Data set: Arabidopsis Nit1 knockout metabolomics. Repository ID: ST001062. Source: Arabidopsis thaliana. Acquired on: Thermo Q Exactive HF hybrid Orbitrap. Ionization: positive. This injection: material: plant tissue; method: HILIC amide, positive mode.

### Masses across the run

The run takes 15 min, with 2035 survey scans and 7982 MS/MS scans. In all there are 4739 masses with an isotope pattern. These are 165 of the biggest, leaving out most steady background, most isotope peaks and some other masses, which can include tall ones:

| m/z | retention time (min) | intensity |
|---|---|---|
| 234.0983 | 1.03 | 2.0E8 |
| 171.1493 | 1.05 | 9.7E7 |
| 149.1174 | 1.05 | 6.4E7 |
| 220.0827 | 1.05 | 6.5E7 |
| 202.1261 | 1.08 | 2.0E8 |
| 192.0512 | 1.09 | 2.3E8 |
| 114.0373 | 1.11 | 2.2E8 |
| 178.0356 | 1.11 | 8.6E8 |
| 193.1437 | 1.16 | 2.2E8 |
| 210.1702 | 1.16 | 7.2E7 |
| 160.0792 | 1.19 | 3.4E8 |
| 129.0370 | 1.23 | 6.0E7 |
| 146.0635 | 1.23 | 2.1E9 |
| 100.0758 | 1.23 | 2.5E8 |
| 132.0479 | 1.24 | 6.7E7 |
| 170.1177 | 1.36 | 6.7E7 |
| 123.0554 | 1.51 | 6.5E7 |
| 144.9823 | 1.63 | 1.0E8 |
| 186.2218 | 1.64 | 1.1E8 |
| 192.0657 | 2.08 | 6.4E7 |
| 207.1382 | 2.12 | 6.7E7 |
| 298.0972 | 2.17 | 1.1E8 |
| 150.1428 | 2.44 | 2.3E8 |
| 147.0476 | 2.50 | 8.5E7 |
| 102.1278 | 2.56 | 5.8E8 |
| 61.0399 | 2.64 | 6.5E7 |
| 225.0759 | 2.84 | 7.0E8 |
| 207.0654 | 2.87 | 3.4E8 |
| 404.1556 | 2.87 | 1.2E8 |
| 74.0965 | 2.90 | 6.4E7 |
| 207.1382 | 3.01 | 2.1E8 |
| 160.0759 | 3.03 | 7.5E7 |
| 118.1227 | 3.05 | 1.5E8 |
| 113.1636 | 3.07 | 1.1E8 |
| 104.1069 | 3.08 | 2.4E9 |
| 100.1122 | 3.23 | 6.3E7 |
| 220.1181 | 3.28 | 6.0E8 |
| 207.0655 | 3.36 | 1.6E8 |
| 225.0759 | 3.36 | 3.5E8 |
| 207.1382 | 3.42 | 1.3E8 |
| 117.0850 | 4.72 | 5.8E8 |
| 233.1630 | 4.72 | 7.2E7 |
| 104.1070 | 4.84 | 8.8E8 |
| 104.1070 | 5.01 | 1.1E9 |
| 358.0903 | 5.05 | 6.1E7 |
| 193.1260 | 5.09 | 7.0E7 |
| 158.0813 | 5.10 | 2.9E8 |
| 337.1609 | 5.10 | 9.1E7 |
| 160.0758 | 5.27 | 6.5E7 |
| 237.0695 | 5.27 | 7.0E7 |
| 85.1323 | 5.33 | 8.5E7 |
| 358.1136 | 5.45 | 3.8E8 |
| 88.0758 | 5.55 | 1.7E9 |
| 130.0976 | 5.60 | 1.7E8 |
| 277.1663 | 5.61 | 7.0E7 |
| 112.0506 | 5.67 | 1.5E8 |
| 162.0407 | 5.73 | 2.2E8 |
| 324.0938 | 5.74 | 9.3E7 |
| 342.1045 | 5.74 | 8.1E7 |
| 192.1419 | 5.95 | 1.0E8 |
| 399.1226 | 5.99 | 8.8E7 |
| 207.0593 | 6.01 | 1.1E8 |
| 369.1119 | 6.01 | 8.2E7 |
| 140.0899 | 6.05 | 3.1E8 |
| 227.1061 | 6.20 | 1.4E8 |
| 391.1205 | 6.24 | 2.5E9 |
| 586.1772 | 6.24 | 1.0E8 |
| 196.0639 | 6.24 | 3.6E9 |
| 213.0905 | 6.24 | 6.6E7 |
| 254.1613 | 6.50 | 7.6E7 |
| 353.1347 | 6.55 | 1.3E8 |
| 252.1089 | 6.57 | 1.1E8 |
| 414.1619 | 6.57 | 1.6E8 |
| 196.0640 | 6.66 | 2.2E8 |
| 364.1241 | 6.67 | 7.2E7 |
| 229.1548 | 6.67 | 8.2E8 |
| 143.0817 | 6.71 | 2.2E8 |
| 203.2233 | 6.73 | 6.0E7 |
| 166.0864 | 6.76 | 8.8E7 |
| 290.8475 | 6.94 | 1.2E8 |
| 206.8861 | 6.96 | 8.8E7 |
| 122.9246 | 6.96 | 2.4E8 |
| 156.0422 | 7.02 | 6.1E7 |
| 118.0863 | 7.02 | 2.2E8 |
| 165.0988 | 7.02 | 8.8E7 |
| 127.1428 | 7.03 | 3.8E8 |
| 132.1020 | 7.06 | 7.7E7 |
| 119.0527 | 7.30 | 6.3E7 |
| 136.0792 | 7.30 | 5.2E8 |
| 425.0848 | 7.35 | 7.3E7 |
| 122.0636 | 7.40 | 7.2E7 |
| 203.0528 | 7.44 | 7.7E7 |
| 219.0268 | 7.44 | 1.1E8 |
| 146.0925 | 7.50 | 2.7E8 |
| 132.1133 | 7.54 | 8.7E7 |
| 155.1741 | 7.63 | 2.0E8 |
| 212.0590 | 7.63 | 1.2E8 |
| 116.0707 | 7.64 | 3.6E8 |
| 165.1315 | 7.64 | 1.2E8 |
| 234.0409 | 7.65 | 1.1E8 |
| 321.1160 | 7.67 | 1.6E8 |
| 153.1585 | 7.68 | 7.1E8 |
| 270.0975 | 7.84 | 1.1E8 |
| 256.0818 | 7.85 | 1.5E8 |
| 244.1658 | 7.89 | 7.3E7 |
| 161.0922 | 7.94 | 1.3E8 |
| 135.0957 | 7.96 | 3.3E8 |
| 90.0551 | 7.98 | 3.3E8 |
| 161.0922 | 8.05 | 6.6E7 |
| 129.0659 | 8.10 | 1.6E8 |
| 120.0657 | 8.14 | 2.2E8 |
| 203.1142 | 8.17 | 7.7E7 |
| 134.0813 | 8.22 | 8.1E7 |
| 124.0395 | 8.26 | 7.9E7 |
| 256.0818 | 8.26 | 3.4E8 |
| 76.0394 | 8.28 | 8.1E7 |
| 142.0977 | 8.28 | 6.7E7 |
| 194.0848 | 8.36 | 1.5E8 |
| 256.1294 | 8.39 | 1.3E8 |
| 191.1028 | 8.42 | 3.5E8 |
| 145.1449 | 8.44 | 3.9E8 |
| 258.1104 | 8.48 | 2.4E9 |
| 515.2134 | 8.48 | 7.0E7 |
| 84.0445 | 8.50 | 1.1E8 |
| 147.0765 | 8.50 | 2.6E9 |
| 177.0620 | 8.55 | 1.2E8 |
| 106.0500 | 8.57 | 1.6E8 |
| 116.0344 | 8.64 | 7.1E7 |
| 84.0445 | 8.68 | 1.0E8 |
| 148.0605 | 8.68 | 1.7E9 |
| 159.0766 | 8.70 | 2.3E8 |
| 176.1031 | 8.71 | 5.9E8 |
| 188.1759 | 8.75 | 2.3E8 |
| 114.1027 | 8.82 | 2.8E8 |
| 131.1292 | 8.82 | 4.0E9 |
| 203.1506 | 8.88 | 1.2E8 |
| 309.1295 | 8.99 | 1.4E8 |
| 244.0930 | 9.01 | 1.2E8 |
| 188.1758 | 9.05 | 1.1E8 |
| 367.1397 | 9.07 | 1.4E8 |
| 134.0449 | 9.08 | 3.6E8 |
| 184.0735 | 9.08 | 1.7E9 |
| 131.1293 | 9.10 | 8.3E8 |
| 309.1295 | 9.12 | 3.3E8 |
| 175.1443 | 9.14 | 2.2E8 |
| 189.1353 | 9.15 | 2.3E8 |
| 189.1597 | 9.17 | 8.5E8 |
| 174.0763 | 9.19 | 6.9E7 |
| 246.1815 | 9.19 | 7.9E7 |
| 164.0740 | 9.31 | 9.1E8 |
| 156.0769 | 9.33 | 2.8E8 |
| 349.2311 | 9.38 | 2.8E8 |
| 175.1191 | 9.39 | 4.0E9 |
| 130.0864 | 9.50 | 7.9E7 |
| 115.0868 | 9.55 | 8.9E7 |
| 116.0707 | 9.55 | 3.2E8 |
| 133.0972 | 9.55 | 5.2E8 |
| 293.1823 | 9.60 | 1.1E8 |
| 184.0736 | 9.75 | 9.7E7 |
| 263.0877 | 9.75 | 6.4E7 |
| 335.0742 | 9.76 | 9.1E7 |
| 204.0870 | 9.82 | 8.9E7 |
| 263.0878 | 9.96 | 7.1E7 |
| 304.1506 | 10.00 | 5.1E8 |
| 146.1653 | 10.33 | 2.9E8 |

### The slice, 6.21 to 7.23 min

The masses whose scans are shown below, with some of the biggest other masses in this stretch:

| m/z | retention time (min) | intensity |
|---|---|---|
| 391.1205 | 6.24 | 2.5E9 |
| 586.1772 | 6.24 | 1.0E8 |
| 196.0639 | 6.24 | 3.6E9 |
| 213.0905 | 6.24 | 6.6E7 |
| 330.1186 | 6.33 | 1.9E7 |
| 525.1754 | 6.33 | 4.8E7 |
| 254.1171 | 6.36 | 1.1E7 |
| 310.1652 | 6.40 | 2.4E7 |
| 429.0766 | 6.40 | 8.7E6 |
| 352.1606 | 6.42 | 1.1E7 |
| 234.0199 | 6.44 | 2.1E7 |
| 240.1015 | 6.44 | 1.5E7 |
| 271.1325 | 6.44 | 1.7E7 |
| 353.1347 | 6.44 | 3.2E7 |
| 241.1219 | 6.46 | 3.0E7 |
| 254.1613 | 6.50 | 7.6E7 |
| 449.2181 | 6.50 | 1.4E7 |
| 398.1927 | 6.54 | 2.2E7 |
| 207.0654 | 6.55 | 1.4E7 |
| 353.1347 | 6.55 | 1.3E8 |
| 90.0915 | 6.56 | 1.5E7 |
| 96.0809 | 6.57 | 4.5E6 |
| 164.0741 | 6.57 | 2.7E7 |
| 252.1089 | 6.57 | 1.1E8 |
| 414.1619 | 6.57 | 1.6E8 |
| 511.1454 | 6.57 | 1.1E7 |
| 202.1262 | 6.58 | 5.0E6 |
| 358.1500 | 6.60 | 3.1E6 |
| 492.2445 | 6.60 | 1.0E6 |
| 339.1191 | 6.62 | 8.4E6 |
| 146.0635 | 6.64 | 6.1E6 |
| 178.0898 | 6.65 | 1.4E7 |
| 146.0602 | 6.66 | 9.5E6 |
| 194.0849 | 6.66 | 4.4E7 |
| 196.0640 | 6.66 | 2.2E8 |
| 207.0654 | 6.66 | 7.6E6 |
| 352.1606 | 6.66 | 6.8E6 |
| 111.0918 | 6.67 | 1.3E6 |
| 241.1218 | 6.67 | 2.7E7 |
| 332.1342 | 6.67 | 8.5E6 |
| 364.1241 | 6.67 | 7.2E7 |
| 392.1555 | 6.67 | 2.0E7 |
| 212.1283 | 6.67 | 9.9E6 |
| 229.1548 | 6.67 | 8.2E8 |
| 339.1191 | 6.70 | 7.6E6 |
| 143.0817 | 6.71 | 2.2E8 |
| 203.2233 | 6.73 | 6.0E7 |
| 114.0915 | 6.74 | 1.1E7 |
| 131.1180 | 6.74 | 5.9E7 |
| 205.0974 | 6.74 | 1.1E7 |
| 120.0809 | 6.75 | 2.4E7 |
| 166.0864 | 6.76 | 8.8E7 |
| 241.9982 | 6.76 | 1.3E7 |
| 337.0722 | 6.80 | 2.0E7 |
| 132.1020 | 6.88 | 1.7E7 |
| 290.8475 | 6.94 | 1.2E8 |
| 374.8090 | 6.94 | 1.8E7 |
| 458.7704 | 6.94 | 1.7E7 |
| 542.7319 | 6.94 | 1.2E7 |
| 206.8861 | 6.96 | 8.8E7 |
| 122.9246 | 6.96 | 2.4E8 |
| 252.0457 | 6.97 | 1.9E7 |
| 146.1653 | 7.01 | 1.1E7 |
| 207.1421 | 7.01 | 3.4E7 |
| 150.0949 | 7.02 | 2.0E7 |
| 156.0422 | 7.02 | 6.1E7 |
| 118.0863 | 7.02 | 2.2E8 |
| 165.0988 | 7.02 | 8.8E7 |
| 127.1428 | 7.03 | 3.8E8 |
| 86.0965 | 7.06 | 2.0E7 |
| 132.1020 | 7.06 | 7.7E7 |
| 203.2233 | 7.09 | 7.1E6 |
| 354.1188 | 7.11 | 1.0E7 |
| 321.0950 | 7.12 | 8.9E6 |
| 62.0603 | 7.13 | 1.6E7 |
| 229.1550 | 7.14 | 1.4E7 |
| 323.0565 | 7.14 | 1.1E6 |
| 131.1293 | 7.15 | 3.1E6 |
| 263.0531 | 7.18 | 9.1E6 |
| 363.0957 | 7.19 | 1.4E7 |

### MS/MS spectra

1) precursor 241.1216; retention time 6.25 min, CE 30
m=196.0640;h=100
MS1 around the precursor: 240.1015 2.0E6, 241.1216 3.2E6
The ion is C8H21N2O4S+. This scan alone may not settle the call. Confidence 0.92.
Peaks: 196.0640 = C6H14NO4S+ (C2H7N lost)

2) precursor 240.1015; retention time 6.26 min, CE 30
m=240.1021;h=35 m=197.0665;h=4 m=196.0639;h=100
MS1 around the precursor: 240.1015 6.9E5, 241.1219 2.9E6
Tentative formulas, best first: C7H18N3O4S+, score 0.42.

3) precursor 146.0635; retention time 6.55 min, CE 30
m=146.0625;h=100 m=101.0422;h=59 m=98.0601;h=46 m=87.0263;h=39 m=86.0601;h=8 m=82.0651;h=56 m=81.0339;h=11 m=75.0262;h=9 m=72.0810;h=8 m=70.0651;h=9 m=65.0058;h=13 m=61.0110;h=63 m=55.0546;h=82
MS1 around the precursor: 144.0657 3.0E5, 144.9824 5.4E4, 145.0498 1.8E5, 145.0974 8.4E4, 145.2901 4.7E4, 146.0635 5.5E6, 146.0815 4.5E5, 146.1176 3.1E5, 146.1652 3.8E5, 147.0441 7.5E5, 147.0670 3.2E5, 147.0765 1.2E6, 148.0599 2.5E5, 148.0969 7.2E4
The ion is C6H12NOS+. Confidence 1.00. Class: Sulfoxides.
Peaks: 55.0546 = C4H7+ (C2H5NOS lost) | 61.0110 = C2H5S+ (C4H7NO lost) | 65.0058 = CH5OS+ (C5H7N lost) | 70.0651 = C4H8N+ (C2H4OS lost) | 72.0810 = C4H10N+ (C2H2OS lost) | 75.0262 = C3H7S+ (C3H5NO lost) | 81.0339 = C5H5O+ | 82.0651 = C5H8N+ (CH4OS lost) | 86.0601 = C4H8NO+ (C2H4S lost) | 87.0263 = C4H7S+ (C2H5NO lost) | 98.0601 = C5H8NO+ (CH4S lost) | 101.0422 = C5H9S+ (CH3NO lost) | 146.0625 = precursor

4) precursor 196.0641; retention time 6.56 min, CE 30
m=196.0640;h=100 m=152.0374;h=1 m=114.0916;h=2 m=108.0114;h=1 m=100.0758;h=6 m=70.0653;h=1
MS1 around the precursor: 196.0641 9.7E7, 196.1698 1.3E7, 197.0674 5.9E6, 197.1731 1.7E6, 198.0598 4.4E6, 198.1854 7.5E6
MES, C6H13NO4S, [M+H]+, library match (level 2). SMILES C1CN(CCS(=O)(=O)O)CCO1. Belongs to Organoheterocyclic compounds / Oxazinanes.
Peaks: 70.0653 = C4H8N+ | 100.0758 = C5H10NO+ methylene-morpholinium | 108.0114 = C2H6NO2S+ (C4H8O2 lost) | 114.0916 = C6H12NO+ (H2O3S lost) | 152.0374 = C4H10NO3S+ (C2H4O lost) | 196.0640 = precursor

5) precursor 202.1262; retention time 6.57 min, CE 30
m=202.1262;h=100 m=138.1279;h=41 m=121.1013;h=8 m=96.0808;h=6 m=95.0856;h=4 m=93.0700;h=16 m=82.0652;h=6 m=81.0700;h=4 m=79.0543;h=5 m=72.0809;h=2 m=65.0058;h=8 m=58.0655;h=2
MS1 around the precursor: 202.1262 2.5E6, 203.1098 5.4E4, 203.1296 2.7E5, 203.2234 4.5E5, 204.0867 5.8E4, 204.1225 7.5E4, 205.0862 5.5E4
Putatively 9-methanesulfinylnonanenitrile (C10H19NOS, [M+H]+): CS(=O)CCCCCCCCC#N. (Organosulfur compounds > Sulfoxides).
Peaks: 79.0543 = C6H7+ | 81.0700 = C6H9+ | 82.0652 = C5H8N+ | 93.0700 = C7H9+ | 95.0856 = C7H11+ | 96.0808 = C6H10N+ | 121.1013 = C9H13+ | 138.1279 = C9H16N+ (CH4OS lost) | 202.1262 = precursor

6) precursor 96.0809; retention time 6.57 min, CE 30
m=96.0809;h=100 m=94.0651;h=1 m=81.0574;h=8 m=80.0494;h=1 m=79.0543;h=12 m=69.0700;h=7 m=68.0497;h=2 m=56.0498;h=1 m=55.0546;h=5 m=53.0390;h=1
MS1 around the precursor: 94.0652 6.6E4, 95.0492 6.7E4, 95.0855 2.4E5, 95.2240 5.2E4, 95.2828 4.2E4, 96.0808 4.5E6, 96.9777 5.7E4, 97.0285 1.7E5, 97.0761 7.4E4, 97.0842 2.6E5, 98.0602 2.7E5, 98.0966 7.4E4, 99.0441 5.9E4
Elutes with scan 5, whose fragments include this mass, so it may be a piece formed before the scan. From this scan alone: The ion is C6H10N+. Confidence 1.00.
Peaks: 53.0390 = C4H5+ (C2H5N lost) | 55.0546 = C4H7+ (C2H3N lost) | 56.0498 = C3H6N+ (C3H4 lost) | 68.0497 = C4H6N+ (C2H4 lost) | 69.0700 = C5H9+ (HCN lost) | 79.0543 = C6H7+ (NH3 lost) | 80.0494 = C5H6N+ (CH4 lost) | 96.0809 = precursor

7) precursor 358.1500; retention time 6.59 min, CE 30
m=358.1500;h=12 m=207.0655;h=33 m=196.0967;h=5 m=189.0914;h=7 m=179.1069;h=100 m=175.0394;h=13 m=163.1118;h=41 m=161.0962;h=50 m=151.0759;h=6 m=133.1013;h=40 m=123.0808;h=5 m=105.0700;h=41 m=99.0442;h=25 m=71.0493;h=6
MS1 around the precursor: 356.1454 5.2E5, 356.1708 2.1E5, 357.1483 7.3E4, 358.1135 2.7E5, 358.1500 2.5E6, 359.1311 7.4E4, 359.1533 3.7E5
Ion C16H24NO8+, likely [M+NH4]+ of C16H20O8; structure open. Confidence 0.98.
Peaks: 71.0493 = C4H7O+ | 99.0442 = C5H7O2+ | 105.0700 = C8H9+ | 123.0808 = C8H11O+ | 133.1013 = C10H13+ | 151.0759 = C9H11O2+ | 161.0962 = C11H13O+ | 163.1118 = C11H15O+ | 175.0394 = C10H7O3+ | 179.1069 = C11H15O2+ | 189.0914 = C12H13O2+ | 196.0967 = C10H14NO3+ | 207.0655 = C11H11O4+ | 358.1500 = precursor

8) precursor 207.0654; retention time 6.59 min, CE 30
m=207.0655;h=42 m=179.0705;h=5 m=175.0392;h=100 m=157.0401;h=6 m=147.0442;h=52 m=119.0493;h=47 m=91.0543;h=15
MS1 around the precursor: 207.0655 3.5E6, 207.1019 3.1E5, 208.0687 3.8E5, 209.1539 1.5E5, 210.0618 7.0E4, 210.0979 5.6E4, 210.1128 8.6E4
The ion is C11H11O4+. Confidence 1.00. Class: Cinnamic acids and derivatives.
Peaks: 91.0543 = C7H7+ | 119.0493 = C8H7O+ (C3H4O3 lost) | 147.0442 = C9H7O2+ (C2H4O2 lost) | 175.0392 = C10H7O3+ (CH4O lost) | 179.0705 = C10H11O3+ (CO lost) | 207.0655 = precursor

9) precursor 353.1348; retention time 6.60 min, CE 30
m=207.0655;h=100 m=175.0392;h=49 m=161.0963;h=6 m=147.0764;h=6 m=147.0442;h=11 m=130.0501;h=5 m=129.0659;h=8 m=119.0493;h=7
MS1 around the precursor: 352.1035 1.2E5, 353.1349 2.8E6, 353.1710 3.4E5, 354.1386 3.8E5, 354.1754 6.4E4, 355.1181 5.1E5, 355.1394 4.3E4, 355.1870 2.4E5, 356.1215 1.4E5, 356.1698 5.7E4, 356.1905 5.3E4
Ion C16H21N2O7+, likely [M+H]+ of C16H20N2O7; structure open. Confidence 1.00. Class: Carboxylic acids and derivatives.
Possible structures for C16H20N2O7 [M+H]+ (probability): 0.22 COc1cc(C=CC(=O)NC(CCC(N)=O)C(=O)O)cc(OC)c1O (in silico) | 0.78 none of these
Peaks: 119.0493 = C8H7O+ | 129.0659 = C5H9N2O2+ | 130.0501 = C5H8NO3+ | 147.0442 = C9H7O2+ | 147.0764 = C5H11N2O3+ | 161.0963 = C11H13O+ | 175.0392 = C10H7O3+ | 207.0655 = C11H11O4+

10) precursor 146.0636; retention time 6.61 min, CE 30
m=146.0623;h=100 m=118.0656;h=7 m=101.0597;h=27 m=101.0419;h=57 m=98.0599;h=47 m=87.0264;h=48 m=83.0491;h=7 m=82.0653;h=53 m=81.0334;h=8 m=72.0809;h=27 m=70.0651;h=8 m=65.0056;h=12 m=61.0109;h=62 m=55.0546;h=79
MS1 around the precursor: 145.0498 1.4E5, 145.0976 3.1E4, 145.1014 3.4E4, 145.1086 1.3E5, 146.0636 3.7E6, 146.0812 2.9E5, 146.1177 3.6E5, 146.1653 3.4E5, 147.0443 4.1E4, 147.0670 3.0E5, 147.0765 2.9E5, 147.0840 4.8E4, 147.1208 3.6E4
The ion is C6H12NOS+. Confidence 1.00. Class: Sulfoxides.
Peaks: 55.0546 = C4H7+ (C2H5NOS lost) | 61.0109 = C2H5S+ (C4H7NO lost) | 65.0056 = CH5OS+ (C5H7N lost) | 70.0651 = C4H8N+ (C2H4OS lost) | 72.0809 = C4H10N+ (C2H2OS lost) | 81.0334 = C5H5O+ | 82.0653 = C5H8N+ (CH4OS lost) | 83.0491 = C5H7O+ (CH5NS lost) | 87.0264 = C4H7S+ (C2H5NO lost) | 98.0599 = C5H8NO+ (CH4S lost) | 101.0419 = C5H9S+ (CH3NO lost) | 146.0623 = precursor

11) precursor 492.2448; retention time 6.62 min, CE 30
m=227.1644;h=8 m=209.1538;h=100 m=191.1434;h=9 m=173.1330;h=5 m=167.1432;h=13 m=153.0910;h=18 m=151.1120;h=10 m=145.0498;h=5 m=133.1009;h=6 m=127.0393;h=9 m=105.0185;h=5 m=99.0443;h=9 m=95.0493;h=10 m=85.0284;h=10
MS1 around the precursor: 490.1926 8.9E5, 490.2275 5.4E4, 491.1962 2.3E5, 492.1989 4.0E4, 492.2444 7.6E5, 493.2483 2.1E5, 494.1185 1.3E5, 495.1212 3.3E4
Ion C22H38NO11+, likely [M+NH4]+ of C22H34O11; structure open. Confidence 0.96.
Peaks: 85.0284 = C4H5O2+ | 95.0493 = C6H7O+ | 99.0443 = C5H7O2+ | 105.0185 = C3H5O4+ | 127.0393 = C6H7O3+ | 133.1009 = C10H13+ | 145.0498 = C6H9O4+ | 151.1120 = C10H15O+ | 153.0910 = C9H13O2+ | 167.1432 = C11H19O+ | 173.1330 = C13H17+ | 191.1434 = C13H19O+ | 209.1538 = C13H21O2+ | 227.1644 = C13H23O3+

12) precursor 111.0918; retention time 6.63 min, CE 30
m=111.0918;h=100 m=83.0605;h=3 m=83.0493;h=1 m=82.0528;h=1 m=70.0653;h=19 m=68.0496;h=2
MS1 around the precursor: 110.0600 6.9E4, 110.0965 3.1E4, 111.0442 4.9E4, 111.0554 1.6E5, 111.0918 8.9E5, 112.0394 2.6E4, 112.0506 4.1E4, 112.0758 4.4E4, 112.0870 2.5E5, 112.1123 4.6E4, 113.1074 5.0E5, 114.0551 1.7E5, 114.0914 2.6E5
The ion is C6H11N2+. Confidence 1.00.
Peaks: 68.0496 = C4H6N+ (C2H5N lost) | 70.0653 = C4H8N+ (C2H3N lost) | 83.0605 = C4H7N2+ (C2H4 lost) | 111.0918 = precursor

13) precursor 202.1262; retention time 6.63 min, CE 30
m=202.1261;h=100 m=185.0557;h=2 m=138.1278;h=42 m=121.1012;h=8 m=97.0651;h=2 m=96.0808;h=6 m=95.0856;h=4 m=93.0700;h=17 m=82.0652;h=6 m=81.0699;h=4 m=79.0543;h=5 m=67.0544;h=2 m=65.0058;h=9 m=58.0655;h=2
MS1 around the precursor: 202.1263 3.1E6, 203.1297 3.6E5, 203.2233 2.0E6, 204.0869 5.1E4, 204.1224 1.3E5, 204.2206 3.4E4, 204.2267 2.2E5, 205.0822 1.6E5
[M+H]+ of C10H19NOS. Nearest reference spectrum 9-methanesulfinylnonanenitrile, CS(=O)CCCCCCCCC#N; the fit is partial, so an isomer is as likely. Belongs to Organosulfur compounds > Sulfoxides.
Peaks: 79.0543 = C6H7+ | 81.0699 = C6H9+ | 82.0652 = C5H8N+ | 93.0700 = C7H9+ | 95.0856 = C7H11+ | 96.0808 = C6H10N+ | 121.1012 = C9H13+ | 138.1278 = C9H16N+ (CH4OS lost) | 202.1261 = precursor

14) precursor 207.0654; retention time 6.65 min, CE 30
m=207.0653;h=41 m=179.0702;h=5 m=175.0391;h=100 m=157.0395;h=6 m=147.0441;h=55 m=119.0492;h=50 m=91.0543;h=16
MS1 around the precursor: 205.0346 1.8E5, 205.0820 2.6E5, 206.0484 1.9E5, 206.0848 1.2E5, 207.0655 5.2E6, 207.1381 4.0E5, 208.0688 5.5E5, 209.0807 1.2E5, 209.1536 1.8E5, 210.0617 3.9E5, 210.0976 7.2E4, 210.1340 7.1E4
The ion is C11H11O4+. Confidence 1.00. Class: Cinnamic acids and derivatives.
Peaks: 91.0543 = C7H7+ | 119.0492 = C8H7O+ (C3H4O3 lost) | 147.0441 = C9H7O2+ (C2H4O2 lost) | 175.0391 = C10H7O3+ (CH4O lost) | 179.0702 = C10H11O3+ (CO lost) | 207.0653 = precursor

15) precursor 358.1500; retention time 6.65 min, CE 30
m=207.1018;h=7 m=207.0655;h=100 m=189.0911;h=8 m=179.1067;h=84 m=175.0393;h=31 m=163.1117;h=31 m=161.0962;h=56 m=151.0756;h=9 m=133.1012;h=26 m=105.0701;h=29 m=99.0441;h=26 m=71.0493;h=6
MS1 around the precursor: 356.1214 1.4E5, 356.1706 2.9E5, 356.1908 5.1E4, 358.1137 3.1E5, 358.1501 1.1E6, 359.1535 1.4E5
Ion C16H24NO8+, likely [M+NH4]+ of C16H20O8; structure open. Confidence 0.97.
Peaks: 71.0493 = C4H7O+ | 99.0441 = C5H7O2+ | 105.0701 = C8H9+ | 133.1012 = C10H13+ | 151.0756 = C9H11O2+ | 161.0962 = C11H13O+ | 163.1117 = C11H15O+ | 175.0393 = C10H7O3+ | 179.1067 = C11H15O2+ | 189.0911 = C12H13O2+ | 207.0655 = C11H11O4+ | 207.1018 = C12H15O3+

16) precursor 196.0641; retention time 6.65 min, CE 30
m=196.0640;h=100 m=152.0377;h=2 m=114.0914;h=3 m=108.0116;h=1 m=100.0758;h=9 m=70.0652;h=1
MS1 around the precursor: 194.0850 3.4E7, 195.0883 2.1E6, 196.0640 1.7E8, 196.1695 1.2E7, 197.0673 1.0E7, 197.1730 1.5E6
C6H13NO4S, seen as [M+H]+. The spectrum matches MES, O=S(=O)(O)CCN1CCOCC1 (MSI level 2). Belongs to Oxazinanes.
Peaks: 70.0652 = C4H8N+ | 100.0758 = C5H10NO+ methylene-morpholinium | 108.0116 = C2H6NO2S+ (C4H8O2 lost) | 114.0914 = C6H12NO+ (H2O3S lost) | 152.0377 = C4H10NO3S+ (C2H4O lost) | 196.0640 = precursor

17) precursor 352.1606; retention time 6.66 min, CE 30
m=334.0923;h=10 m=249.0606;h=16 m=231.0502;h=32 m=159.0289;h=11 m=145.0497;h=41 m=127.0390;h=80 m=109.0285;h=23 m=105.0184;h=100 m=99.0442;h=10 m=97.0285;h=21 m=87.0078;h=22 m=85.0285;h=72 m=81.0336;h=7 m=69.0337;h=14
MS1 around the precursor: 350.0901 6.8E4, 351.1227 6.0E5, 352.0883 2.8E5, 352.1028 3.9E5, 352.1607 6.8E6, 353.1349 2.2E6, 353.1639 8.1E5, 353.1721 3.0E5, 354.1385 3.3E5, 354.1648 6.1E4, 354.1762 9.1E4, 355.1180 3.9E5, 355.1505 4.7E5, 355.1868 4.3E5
Ion C14H26NO9+, likely [M+NH4]+ of C14H22O9; structure open. Confidence 0.97.
Possible structures for C14H22O9 [M+NH4]+ (probability): 0.10 CC(C)=CCOC1OC(COC(=O)CC(=O)O)C(O)C(O)C1O (in silico) | 0.04 C=CC(C)(C)OC1OC(COC(=O)CC(=O)O)C(O)C(O)C1O (in silico) | 0.86 none of these
Peaks: 69.0337 = C4H5O+ | 81.0336 = C5H5O+ | 85.0285 = C4H5O2+ | 87.0078 = C3H3O3+ | 97.0285 = C5H5O2+ | 99.0442 = C5H7O2+ | 105.0184 = C3H5O4+ | 109.0285 = C6H5O2+ | 127.0390 = C6H7O3+ | 145.0497 = C6H9O4+ | 159.0289 = C6H7O5+ | 249.0606 = C9H13O8+

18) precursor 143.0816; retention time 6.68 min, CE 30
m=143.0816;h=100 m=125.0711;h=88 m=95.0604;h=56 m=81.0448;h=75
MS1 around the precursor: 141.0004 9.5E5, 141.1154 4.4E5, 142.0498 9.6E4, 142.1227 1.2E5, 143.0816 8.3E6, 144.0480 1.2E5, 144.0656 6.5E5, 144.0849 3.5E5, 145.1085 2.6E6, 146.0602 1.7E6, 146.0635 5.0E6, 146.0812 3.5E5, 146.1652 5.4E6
Ion C6H11N2O2+, likely [M+H]+ of C6H10N2O2; structure open. Confidence 0.98.
Peaks: 81.0448 = C4H5N2+ (C2H6O2 lost) | 95.0604 = C5H7N2+ (CH4O2 lost) | 125.0711 = C6H9N2O+ (H2O lost) | 143.0816 = precursor

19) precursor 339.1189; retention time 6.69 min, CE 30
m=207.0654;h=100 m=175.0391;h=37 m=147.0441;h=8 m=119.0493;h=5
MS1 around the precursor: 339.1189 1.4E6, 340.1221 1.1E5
Ion C15H19N2O7+, likely [M+H]+ of C15H18N2O7; structure open. Confidence 1.00.
Possible structures for C15H18N2O7 [M+H]+ (probability): 0.17 COc1cc(C=CC(=O)NC(CC(N)=O)C(=O)O)cc(OC)c1O (in silico) | 0.83 none of these
Peaks: 119.0493 = C8H7O+ | 147.0441 = C9H7O2+ | 175.0391 = C10H7O3+ | 207.0654 = C11H11O4+

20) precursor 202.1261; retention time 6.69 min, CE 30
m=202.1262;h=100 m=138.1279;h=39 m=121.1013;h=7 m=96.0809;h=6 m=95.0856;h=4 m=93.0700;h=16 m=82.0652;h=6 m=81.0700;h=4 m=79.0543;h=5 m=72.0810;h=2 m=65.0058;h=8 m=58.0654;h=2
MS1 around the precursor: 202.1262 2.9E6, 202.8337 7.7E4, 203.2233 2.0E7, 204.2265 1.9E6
9-methanesulfinylnonanenitrile, C10H19NOS, [M+H]+, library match (level 2). SMILES CS(=O)CCCCCCCCC#N. (Organosulfur compounds / Sulfoxides).
Peaks: 79.0543 = C6H7+ | 81.0700 = C6H9+ | 82.0652 = C5H8N+ | 93.0700 = C7H9+ | 95.0856 = C7H11+ | 96.0809 = C6H10N+ | 121.1013 = C9H13+ | 138.1279 = C9H16N+ (CH4OS lost) | 202.1262 = precursor

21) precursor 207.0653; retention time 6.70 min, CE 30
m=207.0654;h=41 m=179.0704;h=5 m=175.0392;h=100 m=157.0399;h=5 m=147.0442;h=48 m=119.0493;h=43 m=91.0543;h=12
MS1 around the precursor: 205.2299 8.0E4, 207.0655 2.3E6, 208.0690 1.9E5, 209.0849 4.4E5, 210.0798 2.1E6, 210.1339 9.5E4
The ion is C11H11O4+. Confidence 1.00. Class: Cinnamic acids and derivatives.
Peaks: 91.0543 = C7H7+ | 119.0493 = C8H7O+ (C3H4O3 lost) | 147.0442 = C9H7O2+ (C2H4O2 lost) | 175.0392 = C10H7O3+ (CH4O lost) | 179.0704 = C10H11O3+ (CO lost) | 207.0654 = precursor

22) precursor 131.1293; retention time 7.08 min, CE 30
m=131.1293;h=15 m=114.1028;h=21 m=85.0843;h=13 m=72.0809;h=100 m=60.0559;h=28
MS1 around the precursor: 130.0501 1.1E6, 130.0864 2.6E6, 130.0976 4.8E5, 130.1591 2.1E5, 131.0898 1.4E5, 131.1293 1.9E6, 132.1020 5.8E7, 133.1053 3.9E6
Likely Agmatine, N=C(N)NCCCCN or a close isomer (C5H14N4, [M+H]+). Confidence 0.87. Class: Organonitrogen compounds.
Possible structures for C5H14N4 [M+H]+ (probability): 0.47 Agmatine, N=C(N)NCCCCN | 0.53 none of these
Peaks: 72.0809 = C4H10N+ (CH5N3 lost) | 114.1028 = C5H12N3+ (NH3 lost) | 131.1293 = precursor

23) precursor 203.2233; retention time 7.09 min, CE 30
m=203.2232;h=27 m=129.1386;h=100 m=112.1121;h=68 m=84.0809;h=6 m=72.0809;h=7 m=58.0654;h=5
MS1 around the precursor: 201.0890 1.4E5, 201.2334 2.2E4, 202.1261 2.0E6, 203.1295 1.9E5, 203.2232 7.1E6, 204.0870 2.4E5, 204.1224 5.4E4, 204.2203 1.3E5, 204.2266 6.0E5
Ion C10H27N4+, likely [M+H]+ of C10H26N4; structure open. Confidence 1.00. Class: Organonitrogen compounds.
Peaks: 58.0654 = C3H8N+ | 72.0809 = C4H10N+ | 84.0809 = C5H10N+ | 129.1386 = C7H17N2+ (C3H10N2 lost) | 203.2232 = precursor

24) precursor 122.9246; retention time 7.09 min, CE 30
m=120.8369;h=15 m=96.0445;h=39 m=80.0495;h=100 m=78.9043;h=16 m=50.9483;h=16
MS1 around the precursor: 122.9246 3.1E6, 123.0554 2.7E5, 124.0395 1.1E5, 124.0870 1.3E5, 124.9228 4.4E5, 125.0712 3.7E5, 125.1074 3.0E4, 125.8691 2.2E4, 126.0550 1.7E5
No confident match or formula.

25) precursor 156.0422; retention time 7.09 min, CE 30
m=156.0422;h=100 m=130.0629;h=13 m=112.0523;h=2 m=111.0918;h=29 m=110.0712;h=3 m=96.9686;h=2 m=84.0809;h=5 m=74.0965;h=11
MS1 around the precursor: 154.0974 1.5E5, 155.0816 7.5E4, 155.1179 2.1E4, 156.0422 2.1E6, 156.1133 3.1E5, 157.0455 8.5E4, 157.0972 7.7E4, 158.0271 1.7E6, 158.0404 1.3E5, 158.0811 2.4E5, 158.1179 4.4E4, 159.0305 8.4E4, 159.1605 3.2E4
No confident match or formula.

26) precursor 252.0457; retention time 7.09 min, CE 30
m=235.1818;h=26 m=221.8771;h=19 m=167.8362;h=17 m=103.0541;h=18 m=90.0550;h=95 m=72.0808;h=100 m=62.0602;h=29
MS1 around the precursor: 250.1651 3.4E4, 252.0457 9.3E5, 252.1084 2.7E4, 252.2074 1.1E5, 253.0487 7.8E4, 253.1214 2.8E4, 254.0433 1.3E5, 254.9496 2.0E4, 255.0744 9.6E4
Tentative formulas, best first: C8H15NO4PS+, score 0.17.

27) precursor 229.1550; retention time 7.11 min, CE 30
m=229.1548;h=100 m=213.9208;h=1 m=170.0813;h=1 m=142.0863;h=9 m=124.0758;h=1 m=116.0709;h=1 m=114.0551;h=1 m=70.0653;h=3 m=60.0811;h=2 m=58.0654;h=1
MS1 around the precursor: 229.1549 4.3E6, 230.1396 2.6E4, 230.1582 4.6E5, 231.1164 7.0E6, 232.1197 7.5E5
Likely Tmap, CC(C(=O)N1CCCC1C(=O)[O-])[N+](C)(C)C (C11H21N2O3, [M]+). Confidence 0.71. Class: Carboxylic acids and derivatives.
Possible structures for C11H20N2O3 [M]+ (probability): 0.71 Tmap, CC(C(=O)N1CCCC1C(=O)[O-])[N+](C)(C)C | 0.29 none of these
Peaks: 58.0654 = C3H8N+ | 60.0811 = C3H10N+ protonated trimethylamine | 70.0653 = C4H8N+ pyrrolinium (proline/pyrrolidine immonium) | 114.0551 = C5H8NO2+ | 116.0709 = C5H10NO2+ | 124.0758 = C7H10NO+ | 142.0863 = C7H12NO2+ (C4H9NO lost) | 170.0813 = C8H12NO3+ (C3H9N lost) | 229.1548 = precursor

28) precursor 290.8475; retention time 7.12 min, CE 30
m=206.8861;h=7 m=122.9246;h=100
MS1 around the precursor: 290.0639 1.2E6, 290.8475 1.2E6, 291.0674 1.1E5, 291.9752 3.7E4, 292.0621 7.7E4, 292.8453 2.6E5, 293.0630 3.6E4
Reads as inorganic or metal-containing ion. This scan alone may not settle the call. Confidence 0.78.

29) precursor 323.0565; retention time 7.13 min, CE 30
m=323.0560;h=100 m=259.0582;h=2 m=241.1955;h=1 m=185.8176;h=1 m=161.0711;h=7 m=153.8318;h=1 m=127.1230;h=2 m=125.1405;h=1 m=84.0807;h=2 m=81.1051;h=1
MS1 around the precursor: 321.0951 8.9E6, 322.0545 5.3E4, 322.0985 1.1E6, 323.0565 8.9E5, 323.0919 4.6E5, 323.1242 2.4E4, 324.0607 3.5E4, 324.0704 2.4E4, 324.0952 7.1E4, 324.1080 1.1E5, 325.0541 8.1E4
Small ions: 84.0807 C5H10N+. Possible markers: 84.0807 (lysine or pipecolate immonium).

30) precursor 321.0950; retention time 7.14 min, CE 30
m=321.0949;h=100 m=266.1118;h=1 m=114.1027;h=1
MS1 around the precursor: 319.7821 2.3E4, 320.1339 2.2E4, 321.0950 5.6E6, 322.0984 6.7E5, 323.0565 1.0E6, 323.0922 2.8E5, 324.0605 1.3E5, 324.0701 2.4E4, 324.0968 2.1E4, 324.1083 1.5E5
Tentative composition C11H22KO8+. Another ion of the same compound would help confirm this.

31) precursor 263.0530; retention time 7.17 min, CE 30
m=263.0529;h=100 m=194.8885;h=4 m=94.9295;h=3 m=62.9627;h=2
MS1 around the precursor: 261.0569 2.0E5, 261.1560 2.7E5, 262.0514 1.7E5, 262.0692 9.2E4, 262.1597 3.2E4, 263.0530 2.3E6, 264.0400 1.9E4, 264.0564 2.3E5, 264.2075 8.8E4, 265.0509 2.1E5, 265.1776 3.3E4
Tentative composition C6H16O9P+.

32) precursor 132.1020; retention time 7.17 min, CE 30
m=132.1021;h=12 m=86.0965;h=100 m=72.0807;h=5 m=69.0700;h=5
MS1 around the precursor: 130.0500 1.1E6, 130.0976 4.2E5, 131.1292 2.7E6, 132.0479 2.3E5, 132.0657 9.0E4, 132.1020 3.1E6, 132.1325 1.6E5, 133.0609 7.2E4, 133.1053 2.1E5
Tentatively Leucine, CC(C)CC(N)C(=O)O or a related isomer (C6H13NO2, [M+H]+). Confidence 0.55. Class: Carboxylic acids and derivatives.
Peaks: 69.0700 = C5H9+ (CH5NO2 lost) | 72.0807 = C4H10N+ (C2H4O2 lost) | 86.0965 = C5H12N+ (CH2O2 lost) | 132.1021 = precursor

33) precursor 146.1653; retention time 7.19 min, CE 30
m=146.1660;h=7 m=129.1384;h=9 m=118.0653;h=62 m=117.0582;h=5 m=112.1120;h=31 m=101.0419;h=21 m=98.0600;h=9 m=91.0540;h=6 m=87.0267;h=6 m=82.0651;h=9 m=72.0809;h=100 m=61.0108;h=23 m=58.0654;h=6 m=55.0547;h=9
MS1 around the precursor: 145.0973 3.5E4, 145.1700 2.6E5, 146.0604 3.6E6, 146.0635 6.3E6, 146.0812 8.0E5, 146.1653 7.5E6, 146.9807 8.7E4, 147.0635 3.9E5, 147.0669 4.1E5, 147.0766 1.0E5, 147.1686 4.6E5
The ion is C7H20N3+. This scan alone may not settle the call. The spectrum may be mixed.

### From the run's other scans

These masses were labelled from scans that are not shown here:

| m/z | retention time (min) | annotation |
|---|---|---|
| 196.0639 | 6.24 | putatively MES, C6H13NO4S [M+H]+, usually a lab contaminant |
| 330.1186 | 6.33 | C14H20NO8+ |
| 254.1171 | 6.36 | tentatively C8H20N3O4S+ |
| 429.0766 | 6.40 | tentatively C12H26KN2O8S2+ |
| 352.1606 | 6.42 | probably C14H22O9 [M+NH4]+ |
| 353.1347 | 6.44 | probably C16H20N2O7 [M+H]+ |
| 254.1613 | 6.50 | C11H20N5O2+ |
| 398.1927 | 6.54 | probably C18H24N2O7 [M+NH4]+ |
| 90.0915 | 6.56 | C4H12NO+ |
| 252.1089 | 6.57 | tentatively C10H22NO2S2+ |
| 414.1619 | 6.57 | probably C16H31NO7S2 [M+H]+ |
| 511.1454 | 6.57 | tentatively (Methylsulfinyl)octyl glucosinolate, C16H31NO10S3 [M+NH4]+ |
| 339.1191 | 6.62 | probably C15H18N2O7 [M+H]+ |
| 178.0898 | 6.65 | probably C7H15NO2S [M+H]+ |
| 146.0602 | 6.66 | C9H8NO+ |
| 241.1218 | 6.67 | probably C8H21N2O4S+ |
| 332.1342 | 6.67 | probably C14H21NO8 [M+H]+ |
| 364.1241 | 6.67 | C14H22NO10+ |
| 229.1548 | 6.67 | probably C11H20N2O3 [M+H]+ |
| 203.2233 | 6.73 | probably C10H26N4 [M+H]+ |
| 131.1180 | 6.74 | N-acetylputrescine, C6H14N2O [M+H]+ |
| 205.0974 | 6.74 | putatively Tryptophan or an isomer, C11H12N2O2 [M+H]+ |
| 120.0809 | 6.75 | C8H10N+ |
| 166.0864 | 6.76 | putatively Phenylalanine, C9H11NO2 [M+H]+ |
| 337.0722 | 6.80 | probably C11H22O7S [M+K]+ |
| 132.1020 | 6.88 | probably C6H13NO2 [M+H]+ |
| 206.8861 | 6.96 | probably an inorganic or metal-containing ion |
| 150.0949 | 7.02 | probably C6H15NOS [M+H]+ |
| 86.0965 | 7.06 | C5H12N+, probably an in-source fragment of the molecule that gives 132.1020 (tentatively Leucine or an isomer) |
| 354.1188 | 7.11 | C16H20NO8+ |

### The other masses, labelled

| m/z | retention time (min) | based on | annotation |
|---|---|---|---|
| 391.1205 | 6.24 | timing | probably [2M+H]+ of the molecule that gives 196.0639 (putatively MES), usually a lab contaminant |
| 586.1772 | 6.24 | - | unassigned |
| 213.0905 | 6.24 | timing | probably [M+NH4]+ of the molecule that gives 196.0639 (putatively MES), usually a lab contaminant |
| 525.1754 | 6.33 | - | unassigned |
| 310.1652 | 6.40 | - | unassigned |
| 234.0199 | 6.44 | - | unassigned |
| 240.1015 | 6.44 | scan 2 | unassigned |
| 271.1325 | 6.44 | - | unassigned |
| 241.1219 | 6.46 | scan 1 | probably C8H21N2O4S+ |
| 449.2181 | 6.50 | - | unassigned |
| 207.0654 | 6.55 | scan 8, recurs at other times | C11H11O4+ (perhaps background, or a peak's tail) |
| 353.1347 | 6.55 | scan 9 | probably C16H20N2O7 [M+H]+ |
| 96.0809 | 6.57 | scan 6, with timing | C6H10N+, probably an in-source fragment of the molecule that gives 202.1262 (putatively 9-methanesulfinylnonanenitrile) |
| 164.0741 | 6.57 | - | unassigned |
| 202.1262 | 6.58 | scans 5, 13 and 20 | putatively 9-methanesulfinylnonanenitrile, C10H19NOS [M+H]+ |
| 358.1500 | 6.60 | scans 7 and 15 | probably C16H20O8 [M+NH4]+ |
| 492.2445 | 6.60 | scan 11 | probably C22H34O11 [M+NH4]+ |
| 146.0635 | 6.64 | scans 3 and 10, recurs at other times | C6H12NOS+ (perhaps background, or a peak's tail) |
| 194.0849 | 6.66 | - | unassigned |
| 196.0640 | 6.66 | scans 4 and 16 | putatively MES, C6H13NO4S [M+H]+, usually a lab contaminant |
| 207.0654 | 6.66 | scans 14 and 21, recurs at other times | C11H11O4+ (perhaps background, or a peak's tail) |
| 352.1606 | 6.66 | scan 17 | probably C14H22O9 [M+NH4]+ |
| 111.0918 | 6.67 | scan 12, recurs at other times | C6H11N2+ (perhaps background, or a peak's tail) |
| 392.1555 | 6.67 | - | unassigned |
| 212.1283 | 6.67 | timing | probably [M+H-NH3]+ of the molecule that gives 229.1548 (C11H20N2O3) |
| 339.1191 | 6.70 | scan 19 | probably C15H18N2O7 [M+H]+ |
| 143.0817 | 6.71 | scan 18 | probably C6H10N2O2 [M+H]+ |
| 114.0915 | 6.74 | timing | probably [M+H-NH3]+ of the molecule that gives 131.1180 (N-acetylputrescine) |
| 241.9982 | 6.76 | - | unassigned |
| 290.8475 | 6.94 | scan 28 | probably an inorganic or metal-containing ion |
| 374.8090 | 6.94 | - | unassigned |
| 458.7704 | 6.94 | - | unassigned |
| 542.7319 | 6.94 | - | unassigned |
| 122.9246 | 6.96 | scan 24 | unassigned |
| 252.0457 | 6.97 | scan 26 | unassigned |
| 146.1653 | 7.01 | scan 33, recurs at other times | probably C7H20N3+ (the spectrum may be mixed) (perhaps background, or a peak's tail) |
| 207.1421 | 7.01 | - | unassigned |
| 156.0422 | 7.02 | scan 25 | unassigned |
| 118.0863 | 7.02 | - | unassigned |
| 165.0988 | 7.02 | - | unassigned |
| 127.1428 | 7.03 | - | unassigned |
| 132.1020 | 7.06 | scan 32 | tentatively Leucine or an isomer, C6H13NO2 [M+H]+ |
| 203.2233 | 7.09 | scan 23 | probably C10H26N4 [M+H]+ |
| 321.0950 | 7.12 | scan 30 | tentatively C11H22KO8+ |
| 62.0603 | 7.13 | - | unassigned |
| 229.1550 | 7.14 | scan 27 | likely Tmap, C11H21N2O3 [M]+ |
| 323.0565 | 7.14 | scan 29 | unassigned |
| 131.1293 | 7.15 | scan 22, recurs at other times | likely Agmatine or an isomer, C5H14N4 [M+H]+ (perhaps background, or a peak's tail) |
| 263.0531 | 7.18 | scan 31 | tentatively C6H16O9P+ |
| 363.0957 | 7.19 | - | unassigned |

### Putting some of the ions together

- At 6.24 min, 3 masses probably come from one molecule, putatively MES (C6H13NO4S), usually a lab contaminant: 196.0639 [M+H]+, 213.0905 [M+NH4]+ and 391.1205 [2M+H]+.
- At 6.58 min, 2 masses probably come from one molecule, putatively 9-methanesulfinylnonanenitrile (C10H19NOS): 202.1262 [M+H]+ and 96.0809 fragment.
- At 6.67 min, 2 masses probably come from one molecule, C11H20N2O3: 229.1548 [M+H]+ and 212.1283 [M+H-NH3]+.
- At 6.74 min, 2 masses probably come from one molecule, N-acetylputrescine (C6H14N2O): 131.1180 [M+H]+ and 114.0915 [M+H-NH3]+.
- At 7.06 min, 2 masses probably come from one molecule, tentatively Leucine or an isomer (C6H13NO2): 132.1020 [M+H]+ and 86.0965 fragment.